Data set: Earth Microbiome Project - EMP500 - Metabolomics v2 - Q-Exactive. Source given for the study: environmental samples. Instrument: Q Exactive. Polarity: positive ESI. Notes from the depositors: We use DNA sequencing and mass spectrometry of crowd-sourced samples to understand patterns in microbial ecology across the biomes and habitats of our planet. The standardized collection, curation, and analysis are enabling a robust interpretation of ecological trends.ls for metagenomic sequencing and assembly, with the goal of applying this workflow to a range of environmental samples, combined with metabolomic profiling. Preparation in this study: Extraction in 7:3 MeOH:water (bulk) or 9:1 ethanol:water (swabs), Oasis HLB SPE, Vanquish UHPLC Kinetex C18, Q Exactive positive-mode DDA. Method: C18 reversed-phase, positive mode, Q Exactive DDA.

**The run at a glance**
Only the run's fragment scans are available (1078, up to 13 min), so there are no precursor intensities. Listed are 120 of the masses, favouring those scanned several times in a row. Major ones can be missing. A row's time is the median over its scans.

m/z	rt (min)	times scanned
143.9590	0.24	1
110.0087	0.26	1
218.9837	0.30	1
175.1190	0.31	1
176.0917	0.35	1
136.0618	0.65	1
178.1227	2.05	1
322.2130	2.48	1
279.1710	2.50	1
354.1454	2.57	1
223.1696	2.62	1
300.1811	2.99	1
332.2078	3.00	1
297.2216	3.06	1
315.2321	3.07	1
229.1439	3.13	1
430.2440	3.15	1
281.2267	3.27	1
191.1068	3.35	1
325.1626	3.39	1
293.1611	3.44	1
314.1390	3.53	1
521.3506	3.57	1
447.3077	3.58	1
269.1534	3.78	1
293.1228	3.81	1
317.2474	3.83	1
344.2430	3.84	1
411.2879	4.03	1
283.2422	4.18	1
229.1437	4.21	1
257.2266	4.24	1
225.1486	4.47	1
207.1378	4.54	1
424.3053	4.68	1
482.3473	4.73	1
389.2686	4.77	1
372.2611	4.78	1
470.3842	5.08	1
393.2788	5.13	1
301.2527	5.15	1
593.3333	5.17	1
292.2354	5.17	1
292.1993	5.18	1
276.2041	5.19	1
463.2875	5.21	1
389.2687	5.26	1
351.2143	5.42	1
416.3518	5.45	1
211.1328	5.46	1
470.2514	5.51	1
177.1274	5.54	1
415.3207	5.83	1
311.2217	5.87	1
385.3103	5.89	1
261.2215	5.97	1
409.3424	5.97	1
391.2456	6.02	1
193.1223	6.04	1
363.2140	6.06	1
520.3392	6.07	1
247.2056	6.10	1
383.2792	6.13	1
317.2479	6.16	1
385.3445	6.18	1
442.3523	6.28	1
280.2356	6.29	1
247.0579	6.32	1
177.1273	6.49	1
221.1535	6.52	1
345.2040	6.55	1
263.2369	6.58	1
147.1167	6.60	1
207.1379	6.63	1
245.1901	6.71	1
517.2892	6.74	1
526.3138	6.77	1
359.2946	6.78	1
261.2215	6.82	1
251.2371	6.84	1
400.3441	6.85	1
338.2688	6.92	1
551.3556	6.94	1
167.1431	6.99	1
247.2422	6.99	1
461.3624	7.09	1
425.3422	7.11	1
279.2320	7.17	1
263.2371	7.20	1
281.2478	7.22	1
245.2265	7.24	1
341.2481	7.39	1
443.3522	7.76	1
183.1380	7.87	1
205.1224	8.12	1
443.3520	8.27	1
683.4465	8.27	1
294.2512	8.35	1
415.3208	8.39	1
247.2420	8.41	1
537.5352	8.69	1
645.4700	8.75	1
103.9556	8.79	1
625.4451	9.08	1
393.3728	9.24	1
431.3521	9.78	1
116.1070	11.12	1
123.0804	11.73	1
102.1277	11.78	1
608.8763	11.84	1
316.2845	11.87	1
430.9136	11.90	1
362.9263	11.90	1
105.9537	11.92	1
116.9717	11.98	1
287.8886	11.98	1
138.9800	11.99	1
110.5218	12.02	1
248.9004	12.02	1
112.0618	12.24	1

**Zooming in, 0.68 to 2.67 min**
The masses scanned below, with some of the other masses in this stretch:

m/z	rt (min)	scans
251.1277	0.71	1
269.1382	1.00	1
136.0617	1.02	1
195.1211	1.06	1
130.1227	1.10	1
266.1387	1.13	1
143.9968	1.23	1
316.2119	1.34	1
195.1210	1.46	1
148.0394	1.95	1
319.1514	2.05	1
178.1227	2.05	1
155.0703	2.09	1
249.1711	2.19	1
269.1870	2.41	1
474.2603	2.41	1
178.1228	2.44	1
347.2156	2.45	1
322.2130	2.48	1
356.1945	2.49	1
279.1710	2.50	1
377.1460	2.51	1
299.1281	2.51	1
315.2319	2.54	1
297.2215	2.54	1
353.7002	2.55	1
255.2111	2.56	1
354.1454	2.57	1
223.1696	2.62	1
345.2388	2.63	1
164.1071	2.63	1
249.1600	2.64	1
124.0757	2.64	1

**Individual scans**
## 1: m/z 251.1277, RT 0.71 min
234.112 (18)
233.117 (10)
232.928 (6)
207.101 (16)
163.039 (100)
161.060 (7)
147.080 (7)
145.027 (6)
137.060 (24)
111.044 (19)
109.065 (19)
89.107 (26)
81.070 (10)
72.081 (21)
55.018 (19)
Ion C14H19O4+, likely [M+H]+ of C14H18O4; structure open. Estimated probability 0.91.
Annotated peaks: 55.018 C3H3O+; 81.070 C6H9+; 109.065 C7H9O+; 111.044 C6H7O2+; 137.060 C8H9O2+; 147.080 C10H11O+; 161.060 C10H9O2+; 163.039 C9H7O3+; 207.101 C12H15O3+; 233.117 C14H17O3+
Ranked candidates for C14H18O4 [M+H]+: 1-(3,4-dihydroxyphenyl)-5-hydroxyoct-1-en-3-one, CCCC(O)CC(=O)C=Cc1ccc(O)c(O)c1 (0.38); 1-(3,4-dihydroxyphenyl)-8-hydroxyoct-1-en-3-one, O=C(C=Cc1ccc(O)c(O)c1)CCCCCO (0.03); other (0.59)

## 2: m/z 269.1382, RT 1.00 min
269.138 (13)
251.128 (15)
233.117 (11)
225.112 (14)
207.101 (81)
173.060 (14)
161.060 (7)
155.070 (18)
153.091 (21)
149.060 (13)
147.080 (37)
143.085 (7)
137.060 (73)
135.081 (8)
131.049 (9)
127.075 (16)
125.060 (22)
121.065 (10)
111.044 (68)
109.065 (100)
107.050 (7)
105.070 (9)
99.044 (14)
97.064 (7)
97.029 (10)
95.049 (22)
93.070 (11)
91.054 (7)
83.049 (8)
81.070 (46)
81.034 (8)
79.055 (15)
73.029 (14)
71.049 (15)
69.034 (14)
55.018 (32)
Ion formula C14H21O5+; adduct and structure open. Estimated probability 0.97.
Annotated peaks: 55.018 C3H3O+; 69.034 C4H5O+; 71.049 C4H7O+; 73.029 C3H5O2+; 79.055 C6H7+; 81.034 C5H5O+; 81.070 C6H9+; 83.049 C5H7O+; 91.054 C7H7+; 93.070 C7H9+; 95.049 C6H7O+; 97.029 C5H5O2+; 97.064 C6H9O+; 99.044 C5H7O2+; 105.070 C8H9+; 107.050 C7H7O+; 109.065 C7H9O+; 111.044 C6H7O2+; 121.065 C8H9O+; 125.060 C7H9O2+; 127.075 C7H11O2+; 131.049 C9H7O+; 135.081 C9H11O+; 137.060 C8H9O2+; 143.085 C11H11+; 147.080 C10H11O+; 149.060 C9H9O2+; 153.091 C9H13O2+; 155.070 C8H11O3+; 173.060 C11H9O2+; 207.101 C12H15O3+; 225.112 C12H17O4+; 233.117 C14H17O3+; 251.128 C14H19O4+; 269.138 precursor

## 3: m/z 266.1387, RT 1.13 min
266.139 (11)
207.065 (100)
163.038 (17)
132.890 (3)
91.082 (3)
Ion formula C14H20NO4+; adduct and structure open. Estimated probability 0.97.
Annotated peaks: 163.038 C9H7O3+; 207.065 C11H11O4+; 266.139 precursor

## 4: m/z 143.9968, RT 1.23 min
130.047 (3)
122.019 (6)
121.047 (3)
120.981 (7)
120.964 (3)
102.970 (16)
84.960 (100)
Likely inorganic or metal-containing ion. Estimated probability 0.80.

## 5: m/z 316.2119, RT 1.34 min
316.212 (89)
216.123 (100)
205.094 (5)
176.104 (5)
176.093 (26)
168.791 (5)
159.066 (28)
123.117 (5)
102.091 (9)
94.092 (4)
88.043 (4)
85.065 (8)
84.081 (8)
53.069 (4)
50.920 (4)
Tentatively COC(=O)CCC(=O)OCCN1C(C)(C)CC(O)CC1(C)C (C16H29NO5, [M+H]+). Estimated probability 0.64.
Annotated peaks: 84.081 C5H10N+; 85.065 C5H9O+; 102.091 C5H12NO+; 123.117 C9H15+; 159.066 C7H11O4+; 176.093 C7H14NO4+; 216.123 C10H18NO4+; 316.212 precursor
Ranked candidates for C16H29NO5 [M+H]+: COC(=O)CCC(=O)OCCN1C(C)(C)CC(O)CC1(C)C (0.64); C=C(CC(=O)OC)OOCCN1C(C)(C)CC(O)CC1(C)C (0.06); COC(=O)CCC(=O)OCCN1C(C)(C)CCC(O)C1(C)C (0.03); other (0.27)

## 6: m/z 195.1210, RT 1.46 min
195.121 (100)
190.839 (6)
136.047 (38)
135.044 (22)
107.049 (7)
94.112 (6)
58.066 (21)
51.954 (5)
Ion formula C11H16NO2+; adduct and structure open. What was isolated is the M+1 isotope of that ion.

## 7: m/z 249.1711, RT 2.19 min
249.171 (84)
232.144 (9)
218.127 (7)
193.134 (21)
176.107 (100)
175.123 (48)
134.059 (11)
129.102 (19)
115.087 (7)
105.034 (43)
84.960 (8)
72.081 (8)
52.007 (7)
Ion C13H21N4O+, likely [M+H]+ of C13H20N4O; structure open. Estimated probability 0.94.
Annotated peaks: 72.081 C4H10N+; 105.034 C7H5O+; 115.087 C5H11N2O+; 129.102 C6H13N2O+; 134.059 C8H8NO+; 175.123 C11H15N2+; 176.107 C11H14NO+; 193.134 C11H17N2O+; 232.144 C13H18N3O+; 249.171 precursor

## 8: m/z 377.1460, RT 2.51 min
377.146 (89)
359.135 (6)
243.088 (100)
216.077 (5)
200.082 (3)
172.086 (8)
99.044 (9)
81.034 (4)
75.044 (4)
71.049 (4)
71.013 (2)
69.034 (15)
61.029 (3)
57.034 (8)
Level 2: Riboflavin | C17H20N4O6 | [M+H]+ | Cc1cc2nc3c(=O)[nH]c(=O)nc-3n(CC(O)C(O)C(O)CO)c2cc1C.
Annotated peaks: 57.034 C3H5O+; 61.029 C2H5O2+; 69.034 C4H5O+; 71.013 C3H3O2+; 71.049 C4H7O+; 75.044 C3H7O2+; 81.034 C5H5O+; 99.044 C5H7O2+; 172.086 C10H10N3+; 200.082 C11H10N3O+; 216.077 C11H10N3O2+; 243.088 C12H11N4O2+ from *n1c2nc(=O)[nH]c(=O)c-2nc2cc(C)c(C)cc21; 359.135 C17H19N4O5+; 377.146 precursor

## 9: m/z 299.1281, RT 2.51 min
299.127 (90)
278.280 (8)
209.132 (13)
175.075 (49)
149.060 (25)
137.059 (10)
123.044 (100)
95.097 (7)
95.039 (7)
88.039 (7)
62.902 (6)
Ion formula C18H19O4+; adduct and structure open. Estimated probability 1.00.
Annotated peaks: 123.044 C7H7O2+; 137.059 C8H9O2+; 149.060 C9H9O2+; 175.075 C11H11O2+; 209.132 C16H17+; 299.127 precursor

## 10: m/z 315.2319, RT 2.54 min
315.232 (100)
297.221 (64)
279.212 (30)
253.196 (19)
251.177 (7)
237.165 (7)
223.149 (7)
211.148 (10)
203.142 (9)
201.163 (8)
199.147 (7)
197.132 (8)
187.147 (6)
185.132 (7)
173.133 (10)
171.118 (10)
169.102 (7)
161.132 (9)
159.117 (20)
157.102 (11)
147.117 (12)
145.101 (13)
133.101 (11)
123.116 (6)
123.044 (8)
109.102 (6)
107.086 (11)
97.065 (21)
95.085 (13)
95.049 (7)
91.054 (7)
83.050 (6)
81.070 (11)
Ion formula C21H31O2+; adduct and structure open. Estimated probability 1.00.
Annotated peaks: 81.070 C6H9+; 83.050 C5H7O+; 91.054 C7H7+; 95.049 C6H7O+; 95.085 C7H11+; 97.065 C6H9O+; 107.086 C8H11+; 109.102 C8H13+; 123.044 C7H7O2+; 123.116 C9H15+; 145.101 C11H13+; 147.117 C11H15+; 157.102 C12H13+; 159.117 C12H15+; 161.132 C12H17+; 169.102 C13H13+; 171.118 C13H15+; 173.133 C13H17+; 185.132 C14H17+; 197.132 C15H17+; 199.147 C15H19+; 201.163 C15H21+; 203.142 C14H19O+; 211.148 C16H19+; 237.165 C18H21+; 253.196 C19H25+; 297.221 C21H29O+; 315.232 precursor
Ranked candidates for C21H30O2 [M+H]+: C=CC1C2=CCC3C4CCC(=O)C4(C)CCC3C2(C)CCC1O (0.07); 16-Dehydropregnenolone, CC(=O)C1=CCC2C3CC=C4CC(O)CCC4(C)C3CCC12C (0.07); CC12CCC3C(CC=C4CC(O)CCC43C)C1CCC2=CC=O (0.06); C=CC1=C2CC(O)CCC2(C)C2CCC3(C)C(=O)CCC3C2C1 (0.05); CC(=O)C1=CCC2C3CCC4CC5OC5CC4(C)C3CCC12C (0.05); other (0.70)

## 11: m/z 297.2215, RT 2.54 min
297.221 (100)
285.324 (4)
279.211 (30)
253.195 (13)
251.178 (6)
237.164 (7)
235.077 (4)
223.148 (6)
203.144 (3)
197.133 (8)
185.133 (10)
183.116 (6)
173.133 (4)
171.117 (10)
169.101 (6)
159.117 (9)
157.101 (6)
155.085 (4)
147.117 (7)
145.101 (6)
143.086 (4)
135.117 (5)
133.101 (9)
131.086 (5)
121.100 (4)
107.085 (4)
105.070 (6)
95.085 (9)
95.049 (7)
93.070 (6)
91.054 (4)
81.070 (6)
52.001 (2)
Ion formula C21H29O+; adduct and structure open. Estimated probability 1.00.
Annotated peaks: 81.070 C6H9+; 91.054 C7H7+; 93.070 C7H9+; 95.049 C6H7O+; 95.085 C7H11+; 105.070 C8H9+; 107.085 C8H11+; 131.086 C10H11+; 143.086 C11H11+; 145.101 C11H13+; 147.117 C11H15+; 155.085 C12H11+; 157.101 C12H13+; 159.117 C12H15+; 169.101 C13H13+; 171.117 C13H15+; 173.133 C13H17+; 183.116 C14H15+; 185.133 C14H17+; 197.133 C15H17+; 223.148 C17H19+; 237.164 C18H21+; 253.195 C19H25+; 279.211 C21H27+; 297.221 precursor

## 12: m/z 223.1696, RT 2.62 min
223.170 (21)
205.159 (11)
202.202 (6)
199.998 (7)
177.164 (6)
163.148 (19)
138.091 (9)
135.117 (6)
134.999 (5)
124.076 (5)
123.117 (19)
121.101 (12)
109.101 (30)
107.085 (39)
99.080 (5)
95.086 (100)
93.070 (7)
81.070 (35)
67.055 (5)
Ion formula C14H23O2+; adduct and structure open. Estimated probability 0.99.
Annotated peaks: 67.055 C5H7+; 81.070 C6H9+; 93.070 C7H9+; 95.086 C7H11+; 99.080 C6H11O+; 107.085 C8H11+; 109.101 C8H13+; 123.117 C9H15+; 163.148 C12H19+; 177.164 C13H21+; 205.159 C14H21O+; 223.170 precursor

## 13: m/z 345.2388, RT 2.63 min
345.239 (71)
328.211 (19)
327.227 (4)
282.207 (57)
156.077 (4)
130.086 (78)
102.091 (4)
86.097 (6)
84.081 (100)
Ion C17H33N2O5+, likely [M+H]+ of C17H32N2O5; structure open. Estimated probability 0.84.
Annotated peaks: 84.081 C5H10N+; 86.097 C5H12N+; 130.086 C6H12NO2+; 282.207 C16H28NO3+; 327.227 C17H31N2O4+; 328.211 C17H30NO5+; 345.239 precursor
Ranked candidates for C17H32N2O5 [M+H]+: NCCCCC(NC(=O)CCCCCCCCCC(=O)O)C(=O)O (in silico) (0.14); NC(CCCCNC(=O)CCCCCCCCCC(=O)O)C(=O)O (in silico) (0.03); COC(=O)CCCCCCCCC(=O)NC(CCCCN)C(=O)O (in silico) (0.03); other (0.80)

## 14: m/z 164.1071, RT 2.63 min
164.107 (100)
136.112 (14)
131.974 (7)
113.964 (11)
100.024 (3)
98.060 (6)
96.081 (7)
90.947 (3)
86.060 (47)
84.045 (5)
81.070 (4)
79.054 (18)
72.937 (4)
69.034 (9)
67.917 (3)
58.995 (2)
Ion formula C10H14NO+; adduct and structure open. Estimated probability 0.99.
Annotated peaks: 69.034 C4H5O+; 79.054 C6H7+; 81.070 C6H9+; 84.045 C4H6NO+; 86.060 C4H8NO+; 96.081 C6H10N+; 98.060 C5H8NO+; 136.112 C9H14N+; 164.107 precursor

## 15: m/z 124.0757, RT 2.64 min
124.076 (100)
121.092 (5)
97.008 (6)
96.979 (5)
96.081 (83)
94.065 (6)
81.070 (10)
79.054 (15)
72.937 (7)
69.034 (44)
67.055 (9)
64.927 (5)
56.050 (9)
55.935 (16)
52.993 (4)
Ion formula C7H10NO+; adduct and structure open. Estimated probability 1.00.
Annotated peaks: 56.050 C3H6N+; 67.055 C5H7+; 69.034 C4H5O+; 79.054 C6H7+; 81.070 C6H9+; 94.065 C6H8N+; 96.081 C6H10N+; 124.076 precursor

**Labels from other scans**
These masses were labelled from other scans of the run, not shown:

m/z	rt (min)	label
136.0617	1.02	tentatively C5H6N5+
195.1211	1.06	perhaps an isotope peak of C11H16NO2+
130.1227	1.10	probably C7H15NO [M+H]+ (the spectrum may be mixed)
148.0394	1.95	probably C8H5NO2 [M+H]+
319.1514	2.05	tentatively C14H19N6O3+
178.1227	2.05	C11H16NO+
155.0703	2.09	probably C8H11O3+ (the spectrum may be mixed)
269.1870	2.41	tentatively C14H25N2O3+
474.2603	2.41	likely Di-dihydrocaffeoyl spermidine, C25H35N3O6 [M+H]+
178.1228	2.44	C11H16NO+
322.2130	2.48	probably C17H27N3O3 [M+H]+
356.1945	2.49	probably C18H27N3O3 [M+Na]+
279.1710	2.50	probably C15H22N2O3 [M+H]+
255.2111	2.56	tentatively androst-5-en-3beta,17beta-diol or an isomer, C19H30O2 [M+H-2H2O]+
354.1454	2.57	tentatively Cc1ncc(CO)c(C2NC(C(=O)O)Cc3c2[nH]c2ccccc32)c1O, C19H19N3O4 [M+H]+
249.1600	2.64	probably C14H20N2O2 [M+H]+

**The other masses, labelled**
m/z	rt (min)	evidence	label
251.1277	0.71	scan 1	probably C14H18O4 [M+H]+
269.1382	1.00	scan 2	C14H21O5+
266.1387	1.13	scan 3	C14H20NO4+
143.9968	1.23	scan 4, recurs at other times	probably an inorganic or metal-containing ion (perhaps background, or a peak's tail)
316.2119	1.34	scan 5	tentatively COC(=O)CCC(=O)OCCN1C(C)(C)CC(O)CC1(C)C, C16H29NO5 [M+H]+, usually a lab contaminant
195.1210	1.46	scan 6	perhaps an isotope peak of C11H16NO2+
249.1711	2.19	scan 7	probably C13H20N4O [M+H]+
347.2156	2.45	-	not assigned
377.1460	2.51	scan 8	putatively Riboflavin, C17H20N4O6 [M+H]+
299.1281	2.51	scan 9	C18H19O4+
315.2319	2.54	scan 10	C21H31O2+
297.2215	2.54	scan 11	C21H29O+
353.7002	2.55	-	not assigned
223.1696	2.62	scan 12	C14H23O2+
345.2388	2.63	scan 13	probably C17H32N2O5 [M+H]+
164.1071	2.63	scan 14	C10H14NO+
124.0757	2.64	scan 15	C7H10NO+